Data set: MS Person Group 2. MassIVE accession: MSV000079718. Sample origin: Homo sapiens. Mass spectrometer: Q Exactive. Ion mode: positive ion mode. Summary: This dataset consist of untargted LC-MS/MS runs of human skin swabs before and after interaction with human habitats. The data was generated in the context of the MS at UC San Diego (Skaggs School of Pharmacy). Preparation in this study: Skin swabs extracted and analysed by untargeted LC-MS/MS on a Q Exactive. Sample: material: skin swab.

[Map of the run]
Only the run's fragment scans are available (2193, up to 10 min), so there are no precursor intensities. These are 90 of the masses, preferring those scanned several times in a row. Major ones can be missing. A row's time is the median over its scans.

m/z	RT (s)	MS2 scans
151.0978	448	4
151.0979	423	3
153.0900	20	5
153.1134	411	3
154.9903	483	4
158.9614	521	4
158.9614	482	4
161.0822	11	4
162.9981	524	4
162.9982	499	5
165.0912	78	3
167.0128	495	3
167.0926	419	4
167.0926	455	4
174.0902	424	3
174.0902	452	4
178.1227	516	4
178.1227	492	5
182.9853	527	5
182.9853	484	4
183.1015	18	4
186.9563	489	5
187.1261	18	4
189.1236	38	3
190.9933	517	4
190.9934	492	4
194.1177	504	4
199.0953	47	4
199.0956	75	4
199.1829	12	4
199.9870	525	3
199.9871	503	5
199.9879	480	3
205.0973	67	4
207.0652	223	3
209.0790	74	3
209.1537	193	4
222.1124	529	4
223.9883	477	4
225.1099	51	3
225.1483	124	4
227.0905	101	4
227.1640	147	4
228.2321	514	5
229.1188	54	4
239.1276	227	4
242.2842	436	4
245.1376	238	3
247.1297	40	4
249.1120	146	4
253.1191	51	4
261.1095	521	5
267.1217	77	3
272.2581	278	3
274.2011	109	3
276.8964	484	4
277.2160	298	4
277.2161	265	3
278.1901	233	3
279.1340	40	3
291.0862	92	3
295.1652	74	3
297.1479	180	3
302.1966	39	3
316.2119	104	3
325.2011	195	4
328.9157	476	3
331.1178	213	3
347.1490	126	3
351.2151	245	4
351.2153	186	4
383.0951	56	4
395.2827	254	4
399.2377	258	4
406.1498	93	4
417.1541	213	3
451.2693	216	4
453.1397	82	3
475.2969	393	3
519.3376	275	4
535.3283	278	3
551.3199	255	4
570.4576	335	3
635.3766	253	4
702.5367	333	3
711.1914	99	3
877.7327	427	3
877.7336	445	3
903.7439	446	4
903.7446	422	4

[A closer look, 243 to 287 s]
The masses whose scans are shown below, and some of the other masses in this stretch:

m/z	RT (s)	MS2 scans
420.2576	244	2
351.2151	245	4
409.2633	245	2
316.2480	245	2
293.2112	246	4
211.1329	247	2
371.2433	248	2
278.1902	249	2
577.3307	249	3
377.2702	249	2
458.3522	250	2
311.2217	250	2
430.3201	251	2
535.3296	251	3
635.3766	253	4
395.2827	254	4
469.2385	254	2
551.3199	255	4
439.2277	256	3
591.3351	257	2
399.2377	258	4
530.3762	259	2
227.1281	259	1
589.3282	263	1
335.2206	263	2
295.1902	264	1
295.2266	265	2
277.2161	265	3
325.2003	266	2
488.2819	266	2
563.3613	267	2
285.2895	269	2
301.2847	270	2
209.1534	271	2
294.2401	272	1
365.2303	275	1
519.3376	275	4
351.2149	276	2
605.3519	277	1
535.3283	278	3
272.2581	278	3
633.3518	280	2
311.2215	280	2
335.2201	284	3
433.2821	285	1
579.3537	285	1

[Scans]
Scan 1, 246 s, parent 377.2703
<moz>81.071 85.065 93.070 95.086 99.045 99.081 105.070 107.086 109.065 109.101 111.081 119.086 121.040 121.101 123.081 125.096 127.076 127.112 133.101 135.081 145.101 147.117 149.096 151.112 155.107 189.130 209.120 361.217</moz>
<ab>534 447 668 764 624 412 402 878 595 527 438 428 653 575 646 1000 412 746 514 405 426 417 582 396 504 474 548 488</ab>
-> The ion is best explained as C23H37O4+.
Fragment ions: m/z 155.107 C9H15O2+; m/z 151.112 C10H15O+; m/z 149.096 C10H13O+; m/z 147.117 C11H15+; m/z 145.101 C11H13+; m/z 133.101 C10H13+; m/z 127.112 C8H15O+; m/z 127.076 C7H11O2+; m/z 121.101 C9H13+; m/z 119.086 C9H11+; m/z 111.081 C7H11O+; m/z 109.101 C8H13+; m/z 109.065 C7H9O+; m/z 107.086 C8H11+; m/z 105.070 C8H9+; m/z 99.081 C6H11O+; m/z 99.045 C5H7O2+; m/z 95.086 C7H11+; m/z 93.070 C7H9+; m/z 85.065 C5H9O+; m/z 81.071 C6H9+

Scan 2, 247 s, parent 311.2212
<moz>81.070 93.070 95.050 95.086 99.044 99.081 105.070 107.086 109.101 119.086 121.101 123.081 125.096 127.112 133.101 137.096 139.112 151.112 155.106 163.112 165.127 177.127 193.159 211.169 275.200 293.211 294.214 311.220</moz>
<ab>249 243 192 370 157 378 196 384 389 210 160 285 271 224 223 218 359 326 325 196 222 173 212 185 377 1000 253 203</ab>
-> Composition C18H31O4+; not identified further. Estimated probability 1.00.
Fragment ions: m/z 311.220 precursor; m/z 293.211 C18H29O3+ (H2O lost); m/z 275.200 C18H27O2+ (2 H2O lost); m/z 211.169 C13H23O2+ (C5H8O2 lost); m/z 193.159 C13H21O+ (C5H10O3 lost); m/z 177.127 C12H17O+ (C6H14O3 lost); m/z 165.127 C11H17O+ (C7H14O3 lost); m/z 163.112 C11H15O+ (C7H16O3 lost); m/z 155.106 C9H15O2+ (C9H16O2 lost); m/z 151.112 C10H15O+ (C8H16O3 lost); m/z 139.112 C9H15O+ (C9H16O3 lost); m/z 137.096 C9H13O+ (C9H18O3 lost); m/z 133.101 C10H13+ (C8H18O4 lost); m/z 127.112 C8H15O+ (C10H16O3 lost); m/z 121.101 C9H13+ (C9H18O4 lost); m/z 119.086 C9H11+ (C9H20O4 lost); m/z 109.101 C8H13+; m/z 107.086 C8H11+; m/z 105.070 C8H9+; m/z 99.081 C6H11O+; m/z 99.044 C5H7O2+; m/z 95.086 C7H11+; m/z 95.050 C6H7O+; m/z 93.070 C7H9+; m/z 81.070 C6H9+

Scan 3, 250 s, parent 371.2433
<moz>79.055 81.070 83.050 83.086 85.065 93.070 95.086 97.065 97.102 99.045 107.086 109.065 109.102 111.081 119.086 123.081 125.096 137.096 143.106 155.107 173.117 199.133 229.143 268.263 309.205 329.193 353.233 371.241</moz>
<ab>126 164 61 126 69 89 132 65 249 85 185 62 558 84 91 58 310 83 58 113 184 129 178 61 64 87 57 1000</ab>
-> Formula only (level 4): ion C20H35O6+; adduct uncertain.
Fragment ions: m/z 371.241 precursor; m/z 353.233 C20H33O5+ (H2O lost); m/z 309.205 C18H29O4+ (C2H6O2 lost); m/z 229.143 C12H21O4+ (C8H14O2 lost); m/z 199.133 C11H19O3+ (C9H16O3 lost); m/z 173.117 C9H17O3+ (C11H18O3 lost); m/z 155.107 C9H15O2+; m/z 143.106 C8H15O2+; m/z 137.096 C9H13O+; m/z 119.086 C9H11+; m/z 111.081 C7H11O+; m/z 109.102 C8H13+; m/z 109.065 C7H9O+; m/z 107.086 C8H11+; m/z 99.045 C5H7O2+; m/z 97.102 C7H13+; m/z 97.065 C6H9O+; m/z 95.086 C7H11+; m/z 93.070 C7H9+; m/z 85.065 C5H9O+; m/z 83.086 C6H11+; m/z 83.050 C5H7O+; m/z 81.070 C6H9+; m/z 79.055 C6H7+

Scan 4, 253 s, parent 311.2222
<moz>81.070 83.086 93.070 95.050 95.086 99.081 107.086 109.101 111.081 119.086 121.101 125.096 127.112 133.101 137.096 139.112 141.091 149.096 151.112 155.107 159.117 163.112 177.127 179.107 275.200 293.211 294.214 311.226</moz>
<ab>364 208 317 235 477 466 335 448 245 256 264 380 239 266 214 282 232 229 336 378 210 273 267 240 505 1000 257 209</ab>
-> Composition C18H31O4+; not identified further. Estimated probability 1.00.
Fragment ions: m/z 293.211 C18H29O3+ (H2O lost); m/z 275.200 C18H27O2+ (2 H2O lost); m/z 179.107 C11H15O2+ (C7H16O2 lost); m/z 177.127 C12H17O+ (C6H14O3 lost); m/z 163.112 C11H15O+ (C7H16O3 lost); m/z 159.117 C12H15+; m/z 155.107 C9H15O2+ (C9H16O2 lost); m/z 151.112 C10H15O+ (C8H16O3 lost); m/z 149.096 C10H13O+ (C8H18O3 lost); m/z 141.091 C8H13O2+ (C10H18O2 lost); m/z 139.112 C9H15O+ (C9H16O3 lost); m/z 137.096 C9H13O+ (C9H18O3 lost); m/z 133.101 C10H13+ (C8H18O4 lost); m/z 127.112 C8H15O+ (C10H16O3 lost); m/z 121.101 C9H13+ (C9H18O4 lost); m/z 119.086 C9H11+ (C9H20O4 lost); m/z 111.081 C7H11O+; m/z 109.101 C8H13+; m/z 107.086 C8H11+; m/z 99.081 C6H11O+; m/z 95.086 C7H11+; m/z 95.050 C6H7O+; m/z 93.070 C7H9+; m/z 83.086 C6H11+; m/z 81.070 C6H9+

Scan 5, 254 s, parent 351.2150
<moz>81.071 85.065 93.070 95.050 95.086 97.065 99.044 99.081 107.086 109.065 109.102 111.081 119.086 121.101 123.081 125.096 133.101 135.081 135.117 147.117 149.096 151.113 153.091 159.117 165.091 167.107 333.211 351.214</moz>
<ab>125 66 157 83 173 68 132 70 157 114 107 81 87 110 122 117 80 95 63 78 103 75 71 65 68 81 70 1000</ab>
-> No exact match. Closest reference: FA 18:3;O2 ([M+H-H2O]+ 293.2111), shifted by +58.0055 (+C2H2O2). (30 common, 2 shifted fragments) Ion formula C20H31O5+. The formula is firmer than the structure.
Fragment ions: m/z 351.214 precursor; m/z 167.107 C10H15O2+ (C10H16O3 lost); m/z 165.091 C10H13O2+ (C10H18O3 lost); m/z 159.117 C12H15+ (C8H16O5 lost); m/z 153.091 C9H13O2+ (C11H18O3 lost); m/z 149.096 C10H13O+; m/z 147.117 C11H15+; m/z 135.117 C10H15+; m/z 133.101 C10H13+; m/z 121.101 C9H13+; m/z 119.086 C9H11+; m/z 111.081 C7H11O+; m/z 109.102 C8H13+; m/z 109.065 C7H9O+; m/z 107.086 C8H11+; m/z 97.065 C6H9O+; m/z 95.086 C7H11+; m/z 95.050 C6H7O+; m/z 93.070 C7H9+; m/z 85.065 C5H9O+; m/z 81.071 C6H9+

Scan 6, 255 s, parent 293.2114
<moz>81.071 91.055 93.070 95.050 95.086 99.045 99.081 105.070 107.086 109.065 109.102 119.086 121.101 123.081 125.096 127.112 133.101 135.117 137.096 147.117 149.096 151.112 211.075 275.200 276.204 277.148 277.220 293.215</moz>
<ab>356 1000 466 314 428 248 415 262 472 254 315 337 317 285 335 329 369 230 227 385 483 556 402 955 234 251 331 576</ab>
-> Composition C18H29O3+; not identified further. Estimated probability 1.00.
Fragment ions: m/z 275.200 C18H27O2+ (H2O lost); m/z 151.112 C10H15O+ (C8H14O2 lost); m/z 149.096 C10H13O+ (C8H16O2 lost); m/z 147.117 C11H15+ (C7H14O3 lost); m/z 137.096 C9H13O+ (C9H16O2 lost); m/z 135.117 C10H15+ (C8H14O3 lost); m/z 133.101 C10H13+ (C8H16O3 lost); m/z 127.112 C8H15O+ (C10H14O2 lost); m/z 121.101 C9H13+ (C9H16O3 lost); m/z 119.086 C9H11+ (C9H18O3 lost); m/z 109.102 C8H13+ (C10H16O3 lost); m/z 109.065 C7H9O+ (C11H20O2 lost); m/z 107.086 C8H11+ (C10H18O3 lost); m/z 105.070 C8H9+ (C10H20O3 lost); m/z 99.081 C6H11O+ (C12H18O2 lost); m/z 99.045 C5H7O2+ (C13H22O lost); m/z 95.086 C7H11+ (C11H18O3 lost); m/z 95.050 C6H7O+ (C12H22O2 lost); m/z 93.070 C7H9+; m/z 91.055 C7H7+; m/z 81.071 C6H9+

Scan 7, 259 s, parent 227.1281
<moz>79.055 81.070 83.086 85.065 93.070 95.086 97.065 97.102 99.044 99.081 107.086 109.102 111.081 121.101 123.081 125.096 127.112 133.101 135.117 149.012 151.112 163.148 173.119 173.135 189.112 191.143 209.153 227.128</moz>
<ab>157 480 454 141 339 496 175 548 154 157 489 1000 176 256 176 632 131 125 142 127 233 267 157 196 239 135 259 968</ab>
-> Composition C12H19O4+; not identified further. Estimated probability 0.99.
Fragment ions: m/z 227.128 precursor; m/z 189.112 C9H17O4+ (C3H2 lost); m/z 151.112 C10H15O+ (C2H4O3 lost); m/z 135.117 C10H15+ (C2H4O4 lost); m/z 133.101 C10H13+ (C2H6O4 lost); m/z 127.112 C8H15O+ (C4H4O3 lost); m/z 121.101 C9H13+ (C3H6O4 lost); m/z 111.081 C7H11O+ (C5H8O3 lost); m/z 109.102 C8H13+ (C4H6O4 lost); m/z 107.086 C8H11+ (C4H8O4 lost); m/z 99.081 C6H11O+ (C6H8O3 lost); m/z 99.044 C5H7O2+ (C7H12O2 lost); m/z 97.102 C7H13+ (C5H6O4 lost); m/z 97.065 C6H9O+ (C6H10O3 lost); m/z 95.086 C7H11+ (C5H8O4 lost); m/z 93.070 C7H9+ (C5H10O4 lost); m/z 85.065 C5H9O+ (C7H10O3 lost); m/z 83.086 C6H11+ (C6H8O4 lost); m/z 81.070 C6H9+ (C6H10O4 lost); m/z 79.055 C6H7+ (C6H12O4 lost)

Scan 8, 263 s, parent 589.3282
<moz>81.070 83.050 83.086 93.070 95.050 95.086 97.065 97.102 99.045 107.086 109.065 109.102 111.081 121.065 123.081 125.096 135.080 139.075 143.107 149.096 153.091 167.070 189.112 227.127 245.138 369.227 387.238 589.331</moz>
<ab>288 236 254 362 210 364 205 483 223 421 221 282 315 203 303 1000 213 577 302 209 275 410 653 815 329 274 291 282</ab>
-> By mass alone: 149.096 C10H13O+, 143.107 C8H15O2+, 121.065 C8H9O+, 111.081 C7H11O+, 109.102 C8H13+, 109.065 C7H9O+, 107.086 C8H11+, 99.045 C5H7O2+, 97.102 C7H13+, 97.065 C6H9O+, 95.086 C7H11+, 95.050 C6H7O+, 93.070 C7H9+, 83.086 C6H11+, 83.050 C5H7O+, 81.070 C6H9+. Tentative formulas, best first: C33H50O7P+, score 0.37. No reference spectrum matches.

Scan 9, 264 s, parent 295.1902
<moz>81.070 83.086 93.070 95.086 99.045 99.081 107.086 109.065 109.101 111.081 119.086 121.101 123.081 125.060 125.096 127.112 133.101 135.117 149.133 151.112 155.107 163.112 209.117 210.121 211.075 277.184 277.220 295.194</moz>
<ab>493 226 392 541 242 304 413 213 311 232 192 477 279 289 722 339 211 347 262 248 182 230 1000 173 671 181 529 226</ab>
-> C17H27O4+; most likely C17H26O4 as [M+H]+. No structure assigned. Estimated probability 0.80.
Fragment ions: m/z 209.117 C12H17O3+ (C5H10O lost); m/z 163.112 C11H15O+ (C6H12O3 lost); m/z 155.107 C9H15O2+ (C8H12O2 lost); m/z 151.112 C10H15O+ (C7H12O3 lost); m/z 149.133 C11H17+ (C6H10O4 lost); m/z 135.117 C10H15+ (C7H12O4 lost); m/z 133.101 C10H13+ (C7H14O4 lost); m/z 127.112 C8H15O+ (C9H12O3 lost); m/z 125.060 C7H9O2+ (C10H18O2 lost); m/z 121.101 C9H13+ (C8H14O4 lost); m/z 119.086 C9H11+ (C8H16O4 lost); m/z 111.081 C7H11O+ (C10H16O3 lost); m/z 109.101 C8H13+ (C9H14O4 lost); m/z 109.065 C7H9O+ (C10H18O3 lost); m/z 107.086 C8H11+ (C9H16O4 lost); m/z 99.081 C6H11O+ (C11H16O3 lost); m/z 99.045 C5H7O2+ (C12H20O2 lost); m/z 95.086 C7H11+; m/z 93.070 C7H9+; m/z 83.086 C6H11+; m/z 81.070 C6H9+

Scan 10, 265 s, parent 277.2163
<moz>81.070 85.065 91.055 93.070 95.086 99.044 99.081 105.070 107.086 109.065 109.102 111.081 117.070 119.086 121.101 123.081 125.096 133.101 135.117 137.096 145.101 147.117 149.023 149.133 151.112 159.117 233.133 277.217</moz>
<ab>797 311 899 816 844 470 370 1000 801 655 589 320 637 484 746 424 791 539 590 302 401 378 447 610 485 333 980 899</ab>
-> Composition C18H29O2+; not identified further. Estimated probability 1.00.
Fragment ions: m/z 277.217 precursor; m/z 159.117 C12H15+ (C6H14O2 lost); m/z 151.112 C10H15O+ (C8H14O lost); m/z 149.133 C11H17+ (C7H12O2 lost); m/z 147.117 C11H15+ (C7H14O2 lost); m/z 145.101 C11H13+ (C7H16O2 lost); m/z 137.096 C9H13O+ (C9H16O lost); m/z 135.117 C10H15+ (C8H14O2 lost); m/z 133.101 C10H13+ (C8H16O2 lost); m/z 121.101 C9H13+ (C9H16O2 lost); m/z 119.086 C9H11+ (C9H18O2 lost); m/z 117.070 C9H9+ (C9H20O2 lost); m/z 111.081 C7H11O+ (C11H18O lost); m/z 109.102 C8H13+ (C10H16O2 lost); m/z 109.065 C7H9O+ (C11H20O lost); m/z 107.086 C8H11+ (C10H18O2 lost); m/z 105.070 C8H9+ (C10H20O2 lost); m/z 99.081 C6H11O+ (C12H18O lost); m/z 99.044 C5H7O2+ (C13H22 lost); m/z 95.086 C7H11+ (C11H18O2 lost); m/z 93.070 C7H9+ (C11H20O2 lost); m/z 91.055 C7H7+ (C11H22O2 lost); m/z 85.065 C5H9O+ (C13H20O lost); m/z 81.070 C6H9+ (C12H20O2 lost)

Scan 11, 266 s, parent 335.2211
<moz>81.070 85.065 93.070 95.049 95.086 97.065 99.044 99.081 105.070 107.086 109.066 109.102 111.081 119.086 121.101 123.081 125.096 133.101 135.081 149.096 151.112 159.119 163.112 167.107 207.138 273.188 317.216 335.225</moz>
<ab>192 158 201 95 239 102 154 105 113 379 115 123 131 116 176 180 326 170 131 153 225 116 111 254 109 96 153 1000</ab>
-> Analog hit: FA 18:3;O2 | [M+H-H2O]+ | delta +42.0106 | +C2H2O. 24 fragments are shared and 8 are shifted. That gives C20H31O4+. The link is tentative.
Fragment ions: m/z 335.225 precursor; m/z 167.107 C10H15O2+ (C10H16O2 lost); m/z 163.112 C11H15O+ (C9H16O3 lost); m/z 151.112 C10H15O+ (C10H16O3 lost); m/z 149.096 C10H13O+ (C10H18O3 lost); m/z 133.101 C10H13+; m/z 121.101 C9H13+; m/z 119.086 C9H11+; m/z 111.081 C7H11O+; m/z 109.102 C8H13+; m/z 107.086 C8H11+; m/z 105.070 C8H9+; m/z 99.044 C5H7O2+; m/z 97.065 C6H9O+; m/z 95.086 C7H11+; m/z 95.049 C6H7O+; m/z 93.070 C7H9+; m/z 85.065 C5H9O+; m/z 81.070 C6H9+

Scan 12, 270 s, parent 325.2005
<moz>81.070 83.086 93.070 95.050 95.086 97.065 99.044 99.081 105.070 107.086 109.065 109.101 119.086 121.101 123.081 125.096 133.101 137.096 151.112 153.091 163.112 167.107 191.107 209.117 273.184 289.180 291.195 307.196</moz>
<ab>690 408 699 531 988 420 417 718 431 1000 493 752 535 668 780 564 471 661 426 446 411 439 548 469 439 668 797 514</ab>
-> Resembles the [M+H-H2O]+ spectrum of FA 18:3;O2 (m/z 293.2111); the precursor differs by +O2. (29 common, 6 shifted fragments) Ion formula C18H29O5+. The link is tentative.
Fragment ions: m/z 209.117 C12H17O3+ (C6H12O2 lost); m/z 191.107 C12H15O2+ (C6H14O3 lost); m/z 167.107 C10H15O2+ (C8H14O3 lost); m/z 163.112 C11H15O+ (C7H14O4 lost); m/z 153.091 C9H13O2+ (C9H16O3 lost); m/z 151.112 C10H15O+ (C8H14O4 lost); m/z 137.096 C9H13O+ (C9H16O4 lost); m/z 133.101 C10H13+ (C8H16O5 lost); m/z 121.101 C9H13+; m/z 119.086 C9H11+; m/z 109.101 C8H13+; m/z 109.065 C7H9O+; m/z 107.086 C8H11+; m/z 105.070 C8H9+; m/z 99.044 C5H7O2+; m/z 97.065 C6H9O+; m/z 95.086 C7H11+; m/z 95.050 C6H7O+; m/z 93.070 C7H9+; m/z 83.086 C6H11+; m/z 81.070 C6H9+

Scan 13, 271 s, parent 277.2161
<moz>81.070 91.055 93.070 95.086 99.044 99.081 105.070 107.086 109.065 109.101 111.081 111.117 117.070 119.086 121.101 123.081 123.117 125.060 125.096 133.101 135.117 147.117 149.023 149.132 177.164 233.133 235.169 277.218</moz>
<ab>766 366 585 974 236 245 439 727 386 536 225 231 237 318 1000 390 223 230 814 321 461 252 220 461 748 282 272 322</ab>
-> Composition C18H29O2+; not identified further. Estimated probability 1.00.
Fragment ions: m/z 277.218 precursor; m/z 235.169 C15H23O2+ (C3H6 lost); m/z 177.164 C13H21+ (C5H8O2 lost); m/z 149.132 C11H17+ (C7H12O2 lost); m/z 147.117 C11H15+ (C7H14O2 lost); m/z 135.117 C10H15+ (C8H14O2 lost); m/z 133.101 C10H13+ (C8H16O2 lost); m/z 125.060 C7H9O2+ (C11H20 lost); m/z 123.117 C9H15+ (C9H14O2 lost); m/z 121.101 C9H13+ (C9H16O2 lost); m/z 119.086 C9H11+ (C9H18O2 lost); m/z 117.070 C9H9+ (C9H20O2 lost); m/z 111.117 C8H15+ (C10H14O2 lost); m/z 111.081 C7H11O+ (C11H18O lost); m/z 109.101 C8H13+ (C10H16O2 lost); m/z 109.065 C7H9O+ (C11H20O lost); m/z 107.086 C8H11+ (C10H18O2 lost); m/z 105.070 C8H9+ (C10H20O2 lost); m/z 99.081 C6H11O+ (C12H18O lost); m/z 99.044 C5H7O2+ (C13H22 lost); m/z 95.086 C7H11+ (C11H18O2 lost); m/z 93.070 C7H9+ (C11H20O2 lost); m/z 91.055 C7H7+ (C11H22O2 lost); m/z 81.070 C6H9+ (C12H20O2 lost)

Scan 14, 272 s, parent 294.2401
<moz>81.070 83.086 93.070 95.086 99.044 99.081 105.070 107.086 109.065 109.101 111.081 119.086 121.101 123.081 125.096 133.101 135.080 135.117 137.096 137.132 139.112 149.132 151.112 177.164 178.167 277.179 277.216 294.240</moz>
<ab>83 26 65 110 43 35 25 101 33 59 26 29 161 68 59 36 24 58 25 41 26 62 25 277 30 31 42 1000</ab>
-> By mass alone: 99.081 C6H11O+, 93.070 C7H9+, 83.086 C6H11+, 81.070 C6H9+. No formula scored well. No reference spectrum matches.

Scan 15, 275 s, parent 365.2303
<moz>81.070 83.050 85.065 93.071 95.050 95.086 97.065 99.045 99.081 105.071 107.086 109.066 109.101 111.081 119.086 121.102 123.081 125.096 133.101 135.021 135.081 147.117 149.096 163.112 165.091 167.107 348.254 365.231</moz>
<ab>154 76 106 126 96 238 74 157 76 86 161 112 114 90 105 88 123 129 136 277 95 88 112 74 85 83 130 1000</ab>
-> Tentative composition C21H33O5+. Estimated probability 0.81.
Fragment ions: m/z 365.231 precursor; m/z 167.107 C10H15O2+ (C11H18O3 lost); m/z 165.091 C10H13O2+; m/z 163.112 C11H15O+; m/z 149.096 C10H13O+; m/z 147.117 C11H15+; m/z 133.101 C10H13+; m/z 121.102 C9H13+; m/z 119.086 C9H11+; m/z 111.081 C7H11O+; m/z 109.101 C8H13+; m/z 107.086 C8H11+; m/z 105.071 C8H9+; m/z 99.081 C6H11O+; m/z 99.045 C5H7O2+; m/z 97.065 C6H9O+; m/z 95.086 C7H11+; m/z 95.050 C6H7O+; m/z 93.071 C7H9+; m/z 85.065 C5H9O+; m/z 83.050 C5H7O+; m/z 81.070 C6H9+

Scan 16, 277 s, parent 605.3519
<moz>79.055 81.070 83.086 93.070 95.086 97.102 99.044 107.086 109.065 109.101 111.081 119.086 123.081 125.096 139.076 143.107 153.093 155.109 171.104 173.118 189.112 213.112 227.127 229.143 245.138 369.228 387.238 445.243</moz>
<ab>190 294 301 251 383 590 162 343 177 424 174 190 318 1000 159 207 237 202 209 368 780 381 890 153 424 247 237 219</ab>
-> Tentative composition C30H53O12+. Estimated probability 0.51.
Fragment ions: m/z 445.243 C22H37O9+ (C8H16O3 lost); m/z 387.238 C20H35O7+; m/z 369.228 C20H33O6+; m/z 245.138 C12H21O5+; m/z 229.143 C12H21O4+; m/z 227.127 C12H19O4+; m/z 213.112 C11H17O4+; m/z 189.112 C9H17O4+; m/z 173.118 C9H17O3+; m/z 143.107 C8H15O2+; m/z 139.076 C8H11O2+; m/z 119.086 C9H11+; m/z 111.081 C7H11O+; m/z 109.101 C8H13+; m/z 109.065 C7H9O+; m/z 107.086 C8H11+; m/z 99.044 C5H7O2+; m/z 97.102 C7H13+; m/z 95.086 C7H11+; m/z 93.070 C7H9+; m/z 83.086 C6H11+; m/z 81.070 C6H9+; m/z 79.055 C6H7+

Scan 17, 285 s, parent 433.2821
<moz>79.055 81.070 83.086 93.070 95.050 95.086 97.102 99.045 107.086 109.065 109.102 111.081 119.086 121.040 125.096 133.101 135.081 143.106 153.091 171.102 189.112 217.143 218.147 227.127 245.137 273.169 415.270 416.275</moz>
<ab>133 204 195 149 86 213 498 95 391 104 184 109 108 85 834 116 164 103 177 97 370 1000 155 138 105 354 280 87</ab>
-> Tentative composition C22H41O8+. Estimated probability 0.88.
Fragment ions: m/z 415.270 C22H39O7+ (H2O lost); m/z 273.169 C14H25O5+ (C8H16O3 lost); m/z 227.127 C12H19O4+; m/z 217.143 C11H21O4+; m/z 189.112 C9H17O4+; m/z 171.102 C9H15O3+; m/z 153.091 C9H13O2+; m/z 143.106 C8H15O2+; m/z 133.101 C10H13+; m/z 119.086 C9H11+; m/z 111.081 C7H11O+; m/z 109.102 C8H13+; m/z 109.065 C7H9O+; m/z 107.086 C8H11+; m/z 99.045 C5H7O2+; m/z 97.102 C7H13+; m/z 95.086 C7H11+; m/z 95.050 C6H7O+; m/z 93.070 C7H9+; m/z 83.086 C6H11+; m/z 81.070 C6H9+; m/z 79.055 C6H7+

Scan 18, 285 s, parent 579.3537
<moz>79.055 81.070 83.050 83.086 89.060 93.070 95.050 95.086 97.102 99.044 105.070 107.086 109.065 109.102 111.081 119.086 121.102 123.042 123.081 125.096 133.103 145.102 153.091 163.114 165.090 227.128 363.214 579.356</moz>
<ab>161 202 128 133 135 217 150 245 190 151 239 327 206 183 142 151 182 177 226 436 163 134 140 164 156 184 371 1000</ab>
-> By mass alone: 145.102 C11H13+, 121.102 C9H13+, 119.086 C9H11+, 111.081 C7H11O+, 109.102 C8H13+, 109.065 C7H9O+, 107.086 C8H11+, 105.070 C8H9+, 99.044 C5H7O2+, 97.102 C7H13+, 95.086 C7H11+, 95.050 C6H7O+, 93.070 C7H9+, 89.060 C4H9O2+, 83.086 C6H11+, 81.070 C6H9+, 79.055 C6H7+. Commonly read as 89.060 (polyethylene glycol unit), though other structures fit. No formula scored well. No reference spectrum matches.

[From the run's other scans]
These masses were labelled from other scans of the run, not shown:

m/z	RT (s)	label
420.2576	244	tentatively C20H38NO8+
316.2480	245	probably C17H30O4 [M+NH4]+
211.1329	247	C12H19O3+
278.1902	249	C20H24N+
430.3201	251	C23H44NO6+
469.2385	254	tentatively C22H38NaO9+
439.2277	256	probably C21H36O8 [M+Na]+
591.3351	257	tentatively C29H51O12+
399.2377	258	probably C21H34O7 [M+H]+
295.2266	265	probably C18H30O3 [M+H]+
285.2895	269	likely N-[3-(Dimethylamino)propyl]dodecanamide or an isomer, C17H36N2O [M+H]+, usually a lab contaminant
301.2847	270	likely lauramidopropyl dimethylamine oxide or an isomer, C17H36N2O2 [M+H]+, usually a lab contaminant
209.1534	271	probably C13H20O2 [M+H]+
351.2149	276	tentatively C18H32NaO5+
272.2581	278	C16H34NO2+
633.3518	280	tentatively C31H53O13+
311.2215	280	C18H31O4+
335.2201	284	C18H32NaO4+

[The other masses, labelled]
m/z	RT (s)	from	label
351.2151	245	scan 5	C20H31O5+
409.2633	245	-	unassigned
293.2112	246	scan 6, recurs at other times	C18H29O3+ (perhaps background, or a peak's tail)
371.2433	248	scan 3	C20H35O6+
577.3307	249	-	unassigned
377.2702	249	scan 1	C23H37O4+
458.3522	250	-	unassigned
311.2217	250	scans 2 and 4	C18H31O4+
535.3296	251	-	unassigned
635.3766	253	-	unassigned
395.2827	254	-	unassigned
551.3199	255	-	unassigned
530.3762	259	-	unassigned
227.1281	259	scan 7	C12H19O4+
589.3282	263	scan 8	unassigned
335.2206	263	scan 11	C20H31O4+
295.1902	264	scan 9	probably C17H26O4 [M+H]+
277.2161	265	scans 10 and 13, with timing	probably [M+H-H2O]+ of the molecule that gives 295.2266 (C18H30O3)
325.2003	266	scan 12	C18H29O5+
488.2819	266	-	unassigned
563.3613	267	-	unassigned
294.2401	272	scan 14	unassigned
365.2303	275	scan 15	tentatively C21H33O5+
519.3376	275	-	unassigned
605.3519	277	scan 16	tentatively C30H53O12+
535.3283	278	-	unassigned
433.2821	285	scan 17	tentatively C22H41O8+
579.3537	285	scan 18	unassigned

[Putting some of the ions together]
- At 265 s, 2 masses probably come from one molecule, C18H30O3: 295.2266 [M+H]+ and 277.2161 [M+H-H2O]+.